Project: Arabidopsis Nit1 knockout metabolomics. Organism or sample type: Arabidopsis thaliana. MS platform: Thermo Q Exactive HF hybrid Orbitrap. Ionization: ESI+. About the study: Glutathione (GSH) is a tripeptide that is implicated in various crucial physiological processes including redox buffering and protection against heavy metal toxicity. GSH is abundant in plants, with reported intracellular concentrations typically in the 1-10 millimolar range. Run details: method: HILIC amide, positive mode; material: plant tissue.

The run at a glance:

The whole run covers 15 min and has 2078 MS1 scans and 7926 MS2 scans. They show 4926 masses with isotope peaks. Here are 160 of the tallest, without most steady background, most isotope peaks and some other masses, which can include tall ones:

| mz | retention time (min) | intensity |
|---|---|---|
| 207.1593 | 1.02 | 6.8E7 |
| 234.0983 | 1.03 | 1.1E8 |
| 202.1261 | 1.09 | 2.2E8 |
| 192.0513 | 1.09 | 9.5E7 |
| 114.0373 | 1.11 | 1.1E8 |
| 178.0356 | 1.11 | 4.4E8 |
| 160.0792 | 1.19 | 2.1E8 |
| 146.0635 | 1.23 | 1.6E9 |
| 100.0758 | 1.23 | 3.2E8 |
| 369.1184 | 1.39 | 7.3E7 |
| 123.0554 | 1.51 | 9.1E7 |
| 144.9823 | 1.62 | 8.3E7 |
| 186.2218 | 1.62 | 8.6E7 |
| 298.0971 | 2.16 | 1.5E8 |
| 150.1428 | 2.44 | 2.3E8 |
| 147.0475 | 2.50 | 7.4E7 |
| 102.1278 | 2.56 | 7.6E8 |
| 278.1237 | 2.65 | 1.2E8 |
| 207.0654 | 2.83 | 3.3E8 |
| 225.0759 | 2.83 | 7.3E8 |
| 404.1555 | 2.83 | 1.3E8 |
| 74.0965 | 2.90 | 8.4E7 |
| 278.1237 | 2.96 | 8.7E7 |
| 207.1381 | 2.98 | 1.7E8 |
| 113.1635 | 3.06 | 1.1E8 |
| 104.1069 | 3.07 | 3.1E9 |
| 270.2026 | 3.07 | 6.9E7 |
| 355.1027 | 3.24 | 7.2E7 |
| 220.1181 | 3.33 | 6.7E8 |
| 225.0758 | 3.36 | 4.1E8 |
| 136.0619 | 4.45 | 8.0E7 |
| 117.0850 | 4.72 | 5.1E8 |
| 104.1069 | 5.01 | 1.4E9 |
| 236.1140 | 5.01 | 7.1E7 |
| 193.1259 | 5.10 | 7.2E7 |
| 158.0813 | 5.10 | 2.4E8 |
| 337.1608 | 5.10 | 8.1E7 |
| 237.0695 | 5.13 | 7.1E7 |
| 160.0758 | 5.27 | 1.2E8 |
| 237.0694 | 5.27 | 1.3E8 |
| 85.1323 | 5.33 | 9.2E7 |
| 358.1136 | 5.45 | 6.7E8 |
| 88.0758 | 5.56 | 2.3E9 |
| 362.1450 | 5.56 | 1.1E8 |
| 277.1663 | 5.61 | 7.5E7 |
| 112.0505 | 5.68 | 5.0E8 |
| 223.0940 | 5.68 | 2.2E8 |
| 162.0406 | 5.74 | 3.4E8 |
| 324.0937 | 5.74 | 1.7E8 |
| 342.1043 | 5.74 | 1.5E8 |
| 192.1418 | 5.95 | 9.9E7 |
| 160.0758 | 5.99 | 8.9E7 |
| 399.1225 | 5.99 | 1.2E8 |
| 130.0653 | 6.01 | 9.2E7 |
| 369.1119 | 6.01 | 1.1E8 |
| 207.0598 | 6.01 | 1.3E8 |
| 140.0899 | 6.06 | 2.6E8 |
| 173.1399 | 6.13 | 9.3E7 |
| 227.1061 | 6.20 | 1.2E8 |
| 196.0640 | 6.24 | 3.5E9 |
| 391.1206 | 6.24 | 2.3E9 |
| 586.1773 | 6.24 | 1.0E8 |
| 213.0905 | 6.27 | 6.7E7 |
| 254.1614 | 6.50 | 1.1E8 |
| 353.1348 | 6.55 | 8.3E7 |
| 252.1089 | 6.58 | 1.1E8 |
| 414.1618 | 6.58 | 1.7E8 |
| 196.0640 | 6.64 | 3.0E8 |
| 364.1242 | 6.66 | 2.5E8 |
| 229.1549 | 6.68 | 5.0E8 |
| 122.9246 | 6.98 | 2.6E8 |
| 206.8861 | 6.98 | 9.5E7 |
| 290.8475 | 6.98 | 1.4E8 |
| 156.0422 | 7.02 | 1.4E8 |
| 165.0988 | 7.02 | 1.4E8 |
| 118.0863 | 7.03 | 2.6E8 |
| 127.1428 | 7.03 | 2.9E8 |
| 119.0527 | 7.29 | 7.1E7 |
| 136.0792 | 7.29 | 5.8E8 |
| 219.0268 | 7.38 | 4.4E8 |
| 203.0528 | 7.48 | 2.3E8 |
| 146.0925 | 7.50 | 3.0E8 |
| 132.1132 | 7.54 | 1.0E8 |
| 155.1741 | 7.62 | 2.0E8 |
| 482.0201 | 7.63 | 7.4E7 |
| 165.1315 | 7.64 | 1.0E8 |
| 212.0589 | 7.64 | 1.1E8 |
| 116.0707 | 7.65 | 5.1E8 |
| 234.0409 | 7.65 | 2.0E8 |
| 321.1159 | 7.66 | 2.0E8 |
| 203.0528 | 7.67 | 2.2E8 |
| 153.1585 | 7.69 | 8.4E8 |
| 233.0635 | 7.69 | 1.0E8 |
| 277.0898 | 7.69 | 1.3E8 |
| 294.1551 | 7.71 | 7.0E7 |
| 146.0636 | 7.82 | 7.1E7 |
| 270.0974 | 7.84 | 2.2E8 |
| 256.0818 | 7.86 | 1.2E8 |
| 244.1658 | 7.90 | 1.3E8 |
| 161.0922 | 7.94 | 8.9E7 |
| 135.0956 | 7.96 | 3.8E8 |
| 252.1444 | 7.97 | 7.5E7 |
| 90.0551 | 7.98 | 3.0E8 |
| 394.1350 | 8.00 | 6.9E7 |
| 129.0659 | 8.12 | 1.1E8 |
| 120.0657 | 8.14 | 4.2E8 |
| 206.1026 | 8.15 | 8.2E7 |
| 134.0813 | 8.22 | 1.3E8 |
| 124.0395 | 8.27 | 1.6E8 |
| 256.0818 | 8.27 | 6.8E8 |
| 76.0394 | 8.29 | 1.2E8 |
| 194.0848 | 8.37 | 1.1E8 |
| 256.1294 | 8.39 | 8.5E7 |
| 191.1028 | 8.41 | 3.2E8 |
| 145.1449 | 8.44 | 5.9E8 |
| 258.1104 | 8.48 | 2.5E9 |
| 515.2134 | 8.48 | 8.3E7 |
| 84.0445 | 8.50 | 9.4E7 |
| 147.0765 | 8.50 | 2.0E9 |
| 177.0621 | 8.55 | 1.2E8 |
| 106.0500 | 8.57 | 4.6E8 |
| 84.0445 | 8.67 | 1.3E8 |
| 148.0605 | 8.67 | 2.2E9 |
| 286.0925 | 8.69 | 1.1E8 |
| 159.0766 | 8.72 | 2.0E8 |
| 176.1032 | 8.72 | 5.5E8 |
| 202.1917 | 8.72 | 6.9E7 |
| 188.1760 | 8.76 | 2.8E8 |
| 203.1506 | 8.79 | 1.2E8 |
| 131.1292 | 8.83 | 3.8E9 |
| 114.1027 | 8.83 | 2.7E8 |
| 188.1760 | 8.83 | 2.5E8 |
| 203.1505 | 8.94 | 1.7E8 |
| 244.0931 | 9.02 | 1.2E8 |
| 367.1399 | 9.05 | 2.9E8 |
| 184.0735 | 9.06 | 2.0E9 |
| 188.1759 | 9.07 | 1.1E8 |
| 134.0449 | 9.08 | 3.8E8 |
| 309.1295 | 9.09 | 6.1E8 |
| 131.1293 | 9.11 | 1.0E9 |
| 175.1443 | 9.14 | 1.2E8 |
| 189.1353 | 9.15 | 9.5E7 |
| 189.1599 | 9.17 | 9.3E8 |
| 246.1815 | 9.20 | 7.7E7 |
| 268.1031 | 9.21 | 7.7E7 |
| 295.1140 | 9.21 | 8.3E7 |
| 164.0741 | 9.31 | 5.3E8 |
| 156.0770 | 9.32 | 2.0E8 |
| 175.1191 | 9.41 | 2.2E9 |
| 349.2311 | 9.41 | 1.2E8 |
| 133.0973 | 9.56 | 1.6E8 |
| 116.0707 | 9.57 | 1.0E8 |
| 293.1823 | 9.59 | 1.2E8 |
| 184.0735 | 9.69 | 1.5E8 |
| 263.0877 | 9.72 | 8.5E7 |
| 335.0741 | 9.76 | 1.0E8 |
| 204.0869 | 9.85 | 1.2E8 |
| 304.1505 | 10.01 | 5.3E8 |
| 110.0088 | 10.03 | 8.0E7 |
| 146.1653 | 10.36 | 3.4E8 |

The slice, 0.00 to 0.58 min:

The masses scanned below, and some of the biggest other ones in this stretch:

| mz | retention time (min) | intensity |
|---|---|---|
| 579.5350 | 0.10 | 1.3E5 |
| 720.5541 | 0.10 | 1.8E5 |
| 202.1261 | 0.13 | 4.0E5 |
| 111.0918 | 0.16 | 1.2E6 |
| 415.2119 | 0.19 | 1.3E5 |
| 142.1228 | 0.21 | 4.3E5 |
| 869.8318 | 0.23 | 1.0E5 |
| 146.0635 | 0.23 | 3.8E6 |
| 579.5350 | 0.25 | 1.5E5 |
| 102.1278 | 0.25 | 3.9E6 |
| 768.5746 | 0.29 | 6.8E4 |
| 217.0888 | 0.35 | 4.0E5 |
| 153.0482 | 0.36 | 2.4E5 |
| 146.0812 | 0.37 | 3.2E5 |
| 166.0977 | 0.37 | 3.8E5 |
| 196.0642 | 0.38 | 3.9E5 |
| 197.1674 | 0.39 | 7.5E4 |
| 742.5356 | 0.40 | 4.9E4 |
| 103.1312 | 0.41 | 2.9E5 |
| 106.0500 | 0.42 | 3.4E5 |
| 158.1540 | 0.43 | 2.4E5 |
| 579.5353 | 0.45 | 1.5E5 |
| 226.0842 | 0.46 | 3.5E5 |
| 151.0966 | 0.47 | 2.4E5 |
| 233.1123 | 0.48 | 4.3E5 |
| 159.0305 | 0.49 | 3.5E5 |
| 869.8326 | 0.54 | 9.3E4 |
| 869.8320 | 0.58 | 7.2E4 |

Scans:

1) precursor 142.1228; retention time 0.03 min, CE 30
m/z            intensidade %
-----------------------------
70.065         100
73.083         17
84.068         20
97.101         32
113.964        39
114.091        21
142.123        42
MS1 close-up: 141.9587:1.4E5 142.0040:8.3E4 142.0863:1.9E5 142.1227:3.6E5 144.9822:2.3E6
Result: Composition C8H16NO+; not identified further. May be an in-source fragment. Estimated probability 1.00.
Assigned peaks: 70.065 C4H8N+ (loss of C4H8O); 97.101 C7H13+ (loss of CH3NO); 114.091 C6H12NO+ (loss of C2H4); 142.123 C8H16NO+ precursor

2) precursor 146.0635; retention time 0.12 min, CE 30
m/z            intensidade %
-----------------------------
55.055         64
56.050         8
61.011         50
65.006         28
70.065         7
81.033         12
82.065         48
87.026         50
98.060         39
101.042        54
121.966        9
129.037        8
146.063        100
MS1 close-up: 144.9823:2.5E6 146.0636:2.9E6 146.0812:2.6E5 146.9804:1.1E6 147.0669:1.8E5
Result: Composition C6H12NOS+; not identified further. Estimated probability 1.00. Likely class: Sulfoxides.
Assigned peaks: 55.055 C4H7+ (loss of C2H5NOS); 56.050 C3H6N+ (loss of C3H6OS); 61.011 C2H5S+ (loss of C4H7NO); 65.006 CH5OS+ (loss of C5H7N); 70.065 C4H8N+ (loss of C2H4OS); 81.033 C5H5O+; 82.065 C5H8N+ (loss of CH4OS); 87.026 C4H7S+ (loss of C2H5NO); 98.060 C5H8NO+ (loss of CH4S); 101.042 C5H9S+ (loss of CH3NO); 129.037 C6H9OS+ (loss of NH3); 146.063 C6H12NOS+ precursor

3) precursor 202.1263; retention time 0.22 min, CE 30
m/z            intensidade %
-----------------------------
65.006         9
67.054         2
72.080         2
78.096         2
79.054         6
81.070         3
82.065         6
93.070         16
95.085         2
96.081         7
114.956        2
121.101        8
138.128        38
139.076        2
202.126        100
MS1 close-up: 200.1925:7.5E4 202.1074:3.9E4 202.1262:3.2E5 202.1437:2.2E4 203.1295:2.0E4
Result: [M+H]+, C10H19NOS, CS(=O)CCCCCCCCC#N, 9-methanesulfinylnonanenitrile [level 2]. Compound class: Sulfoxides.
Assigned peaks: 79.054 C6H7+; 81.070 C6H9+ (loss of C4H11NOS); 82.065 C5H8N+ from *CCCCC#N; 93.070 C7H9+; 95.085 C7H11+ (loss of C3H9NOS); 96.081 C6H10N+ from *CCCCCC#N; 121.101 C9H13+; 138.128 C9H16N+ from *CCCCCCCCC#N; 202.126 C10H20NOS+ precursor

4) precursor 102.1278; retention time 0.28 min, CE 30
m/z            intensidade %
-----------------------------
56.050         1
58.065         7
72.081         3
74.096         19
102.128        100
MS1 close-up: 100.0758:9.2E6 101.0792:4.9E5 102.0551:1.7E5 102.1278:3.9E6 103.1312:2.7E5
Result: Ion C6H16N+, likely [M+H]+ of C6H15N; structure open. Estimated probability 0.92. Likely class: Organonitrogen compounds.
Assigned peaks: 58.065 C3H8N+ (loss of C3H8); 72.081 C4H10N+ (loss of C2H6); 74.096 C4H12N+ (loss of C2H4); 102.128 C6H16N+ precursor
Candidates for C6H15N [M+H]+, with the chance of each: Triethylamine, CCN(CC)CC, p=45%; not listed, p=55%

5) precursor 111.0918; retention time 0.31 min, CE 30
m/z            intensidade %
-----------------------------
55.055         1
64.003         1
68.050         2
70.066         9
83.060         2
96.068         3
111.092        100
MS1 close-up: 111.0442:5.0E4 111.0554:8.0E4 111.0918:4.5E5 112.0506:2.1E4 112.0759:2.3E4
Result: Composition C6H11N2+; not identified further. Estimated probability 1.00.
Assigned peaks: 55.055 C4H7+ (loss of C2H4N2); 68.050 C4H6N+ (loss of C2H5N); 70.066 C4H8N+ (loss of C2H3N); 83.060 C4H7N2+ (loss of C2H4); 111.092 C6H11N2+ precursor

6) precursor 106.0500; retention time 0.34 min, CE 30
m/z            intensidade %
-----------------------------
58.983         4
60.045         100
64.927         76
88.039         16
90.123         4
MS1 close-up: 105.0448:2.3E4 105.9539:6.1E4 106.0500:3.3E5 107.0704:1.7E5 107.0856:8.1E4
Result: Ion C3H8NO3+, likely [M+H]+ of C3H7NO3; structure open. Estimated probability 0.97. Likely class: Carboxylic acids and derivatives.
Assigned peaks: 60.045 C2H6NO+ (loss of CH2O2); 88.039 C3H6NO2+ (loss of H2O)
Candidates for C3H7NO3 [M+H]+, with the chance of each: SERINE, NC(CO)C(=O)O, p=40%; not listed, p=60%

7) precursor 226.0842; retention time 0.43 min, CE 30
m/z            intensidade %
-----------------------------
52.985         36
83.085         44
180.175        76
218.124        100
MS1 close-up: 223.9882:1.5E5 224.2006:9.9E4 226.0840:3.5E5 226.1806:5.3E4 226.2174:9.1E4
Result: Composition C9H17KNO3+; not identified further. Another ion of the same compound would help confirm this.

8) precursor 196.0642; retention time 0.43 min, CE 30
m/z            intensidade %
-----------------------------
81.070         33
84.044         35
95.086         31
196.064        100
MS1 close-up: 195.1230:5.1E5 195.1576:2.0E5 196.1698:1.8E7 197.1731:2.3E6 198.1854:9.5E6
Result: Ion C6H14NO4S+, likely [M+H]+ of C6H13NO4S; structure open. A better scan would help confirm this. Estimated probability 0.79. The spectrum may be mixed.
Assigned peaks: 81.070 C6H9+; 84.044 C4H6NO+; 196.064 C6H14NO4S+ precursor
Candidates for C6H13NO4S [M+H]+, with the chance of each: MES, O=S(=O)(O)CCN1CCOCC1, p=10%; not listed, p=90%

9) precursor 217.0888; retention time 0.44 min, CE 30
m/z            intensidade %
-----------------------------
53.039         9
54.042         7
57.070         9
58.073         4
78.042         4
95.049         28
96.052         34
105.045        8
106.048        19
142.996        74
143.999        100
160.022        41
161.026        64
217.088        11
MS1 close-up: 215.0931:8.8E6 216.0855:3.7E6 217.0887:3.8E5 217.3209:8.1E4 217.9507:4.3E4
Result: Likely magnesium adduct ion: MgC4H16N3O4Na+. Estimated probability 0.55.

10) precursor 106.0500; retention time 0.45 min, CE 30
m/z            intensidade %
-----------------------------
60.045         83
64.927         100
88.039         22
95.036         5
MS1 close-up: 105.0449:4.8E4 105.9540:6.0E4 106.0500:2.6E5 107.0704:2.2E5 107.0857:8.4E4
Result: Ion C3H8NO3+, likely [M+H]+ of C3H7NO3; structure open. Estimated probability 0.96. Likely class: Carboxylic acids and derivatives.
Assigned peaks: 60.045 C2H6NO+ (loss of CH2O2); 88.039 C3H6NO2+ (loss of H2O)
Candidates for C3H7NO3 [M+H]+, with the chance of each: SERINE, NC(CO)C(=O)O, p=40%; not listed, p=60%

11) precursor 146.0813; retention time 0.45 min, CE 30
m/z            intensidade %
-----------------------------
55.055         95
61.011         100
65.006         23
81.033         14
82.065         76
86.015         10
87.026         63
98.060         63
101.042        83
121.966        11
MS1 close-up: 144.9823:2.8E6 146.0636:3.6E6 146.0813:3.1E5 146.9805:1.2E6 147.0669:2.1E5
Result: Composition C6H12NO3+; not identified further. The spectrum may be mixed.

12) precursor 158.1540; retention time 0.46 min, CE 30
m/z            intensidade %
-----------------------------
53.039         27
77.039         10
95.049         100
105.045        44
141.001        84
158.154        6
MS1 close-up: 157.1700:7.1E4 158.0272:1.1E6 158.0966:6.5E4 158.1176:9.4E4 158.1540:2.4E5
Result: Ion formula probably C9H20NO+. The call may need more than this one scan. Some main peaks are unassigned, so the spectrum may be mixed. The spectrum may be mixed.

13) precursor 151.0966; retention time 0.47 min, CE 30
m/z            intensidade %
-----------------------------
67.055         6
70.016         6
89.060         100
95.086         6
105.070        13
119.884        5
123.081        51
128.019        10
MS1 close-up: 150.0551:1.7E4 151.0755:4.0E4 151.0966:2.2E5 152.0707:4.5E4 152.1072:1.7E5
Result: [M+H]+ of C6H14O4; best candidate, uncertain: Triethylene glycol, OCCOCCOCCO. Estimated probability 0.66. Likely class: Organooxygen compounds.
Assigned peaks: 67.055 C5H7+; 89.060 C4H9O2+ (loss of C2H6O2)
Candidates for C6H14O4 [M+H]+, with the chance of each: Triethylene glycol, OCCOCCOCCO, p=66%; not listed, p=34%

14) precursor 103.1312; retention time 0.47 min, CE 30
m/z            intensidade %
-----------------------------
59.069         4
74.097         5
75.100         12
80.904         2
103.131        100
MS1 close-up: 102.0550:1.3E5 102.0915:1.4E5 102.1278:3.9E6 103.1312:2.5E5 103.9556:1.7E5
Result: Composition C6H16N+; not identified further. The selected precursor is its M+1 isotope peak.

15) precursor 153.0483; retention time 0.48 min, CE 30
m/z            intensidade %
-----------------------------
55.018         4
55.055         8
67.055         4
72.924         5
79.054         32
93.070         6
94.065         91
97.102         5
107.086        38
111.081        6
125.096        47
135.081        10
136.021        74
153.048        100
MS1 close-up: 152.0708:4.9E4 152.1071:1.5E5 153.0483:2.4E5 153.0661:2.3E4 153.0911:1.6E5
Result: [M+H]+ of C7H8N2S; best candidate, uncertain: 1-Phenyl-2-thiourea, NC(=S)Nc1ccccc1. Estimated probability 0.69. Likely class: Benzene and substituted derivatives.
Assigned peaks: 55.055 C4H7+ (loss of C3H2N2S); 67.055 C5H7+ (loss of C2H2N2S); 79.054 C6H7+ (loss of CH2N2S); 93.070 C7H9+ (loss of N2S); 94.065 C6H8N+ (loss of CHNS); 136.021 C7H6NS+ (loss of NH3); 153.048 C7H9N2S+ precursor
Candidates for C7H8N2S [M+H]+, with the chance of each: 1-Phenyl-2-thiourea, NC(=S)Nc1ccccc1, p=69%; not listed, p=31%

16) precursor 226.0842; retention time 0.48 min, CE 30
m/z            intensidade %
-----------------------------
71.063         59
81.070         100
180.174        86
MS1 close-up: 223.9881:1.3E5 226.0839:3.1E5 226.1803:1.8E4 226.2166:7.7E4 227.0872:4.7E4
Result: Composition C9H17KNO3+; not identified further. Another ion of the same compound would help confirm this.

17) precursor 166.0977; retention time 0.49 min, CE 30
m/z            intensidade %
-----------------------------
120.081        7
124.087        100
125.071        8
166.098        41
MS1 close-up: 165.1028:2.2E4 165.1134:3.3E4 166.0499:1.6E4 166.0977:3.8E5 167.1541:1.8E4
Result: Ion C8H12N3O+, likely [M+H]+ of C8H11N3O; structure open. Estimated probability 0.86.
Assigned peaks: 124.087 C6H10N3+ (loss of C2H2O); 125.071 C6H9N2O+ (loss of C2H3N); 166.098 C8H12N3O+ precursor

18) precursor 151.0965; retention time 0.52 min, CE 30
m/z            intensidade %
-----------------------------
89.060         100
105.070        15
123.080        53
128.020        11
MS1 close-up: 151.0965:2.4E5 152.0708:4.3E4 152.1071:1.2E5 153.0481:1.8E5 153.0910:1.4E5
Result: [M+H]+ of C6H14O4; best candidate, uncertain: Triethylene glycol, OCCOCCOCCO. Estimated probability 0.67. Likely class: Organooxygen compounds.
Assigned peaks: 89.060 C4H9O2+ (loss of C2H6O2)
Candidates for C6H14O4 [M+H]+, with the chance of each: Triethylene glycol, OCCOCCOCCO, p=67%; not listed, p=33%

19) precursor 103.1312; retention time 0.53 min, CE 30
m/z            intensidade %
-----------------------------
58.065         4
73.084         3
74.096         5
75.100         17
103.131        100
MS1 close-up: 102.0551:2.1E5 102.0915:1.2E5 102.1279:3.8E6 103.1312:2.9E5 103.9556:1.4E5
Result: Composition C6H16N+; not identified further. The selected precursor is its M+1 isotope peak.

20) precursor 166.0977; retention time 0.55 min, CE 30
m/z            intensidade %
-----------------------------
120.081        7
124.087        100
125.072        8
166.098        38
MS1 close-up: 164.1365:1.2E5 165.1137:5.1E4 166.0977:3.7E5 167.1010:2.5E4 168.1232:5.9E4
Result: Ion C8H12N3O+, likely [M+H]+ of C8H11N3O; structure open. Estimated probability 0.86.
Assigned peaks: 124.087 C6H10N3+ (loss of C2H2O); 125.072 C6H9N2O+ (loss of C2H3N); 166.098 C8H12N3O+ precursor

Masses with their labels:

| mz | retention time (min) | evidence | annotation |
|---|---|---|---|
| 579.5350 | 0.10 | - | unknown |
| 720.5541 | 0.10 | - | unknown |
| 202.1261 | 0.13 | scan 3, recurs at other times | putatively 9-methanesulfinylnonanenitrile, C10H19NOS [M+H]+ (perhaps background, or a peak's tail) |
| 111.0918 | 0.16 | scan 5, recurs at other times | C6H11N2+ (perhaps background, or a peak's tail) |
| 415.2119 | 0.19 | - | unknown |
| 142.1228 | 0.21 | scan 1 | C8H16NO+ |
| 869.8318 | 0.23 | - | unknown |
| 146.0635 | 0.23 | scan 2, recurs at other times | C6H12NOS+ (perhaps background, or a peak's tail) |
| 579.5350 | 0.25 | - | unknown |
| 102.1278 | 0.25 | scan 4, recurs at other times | probably C6H15N [M+H]+ (perhaps background, or a peak's tail) |
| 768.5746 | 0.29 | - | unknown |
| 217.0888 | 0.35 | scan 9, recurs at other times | probably a magnesium adduct ion (perhaps background, or a peak's tail) |
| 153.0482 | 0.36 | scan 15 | tentatively 1-Phenyl-2-thiourea, C7H8N2S [M+H]+ |
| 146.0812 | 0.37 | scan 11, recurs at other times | probably C6H12NO3+ (the spectrum may be mixed) (perhaps background, or a peak's tail) |
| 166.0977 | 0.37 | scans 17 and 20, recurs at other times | probably C8H11N3O [M+H]+ (perhaps background, or a peak's tail) |
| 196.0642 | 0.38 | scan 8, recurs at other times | probably C6H13NO4S [M+H]+ (the spectrum may be mixed) (perhaps background, or a peak's tail) |
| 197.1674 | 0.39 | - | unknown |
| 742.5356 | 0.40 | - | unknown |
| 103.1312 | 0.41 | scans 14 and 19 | perhaps an isotope peak of C6H16N+ |
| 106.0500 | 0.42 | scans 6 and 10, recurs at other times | probably C3H7NO3 [M+H]+ (perhaps background, or a peak's tail) |
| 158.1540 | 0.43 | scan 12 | tentatively C9H20NO+ (the spectrum may be mixed) |
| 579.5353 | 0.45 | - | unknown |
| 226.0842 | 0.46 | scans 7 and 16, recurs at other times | probably C9H17KNO3+ (perhaps background, or a peak's tail) |
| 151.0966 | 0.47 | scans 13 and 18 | tentatively Triethylene glycol, C6H14O4 [M+H]+, usually a lab contaminant |
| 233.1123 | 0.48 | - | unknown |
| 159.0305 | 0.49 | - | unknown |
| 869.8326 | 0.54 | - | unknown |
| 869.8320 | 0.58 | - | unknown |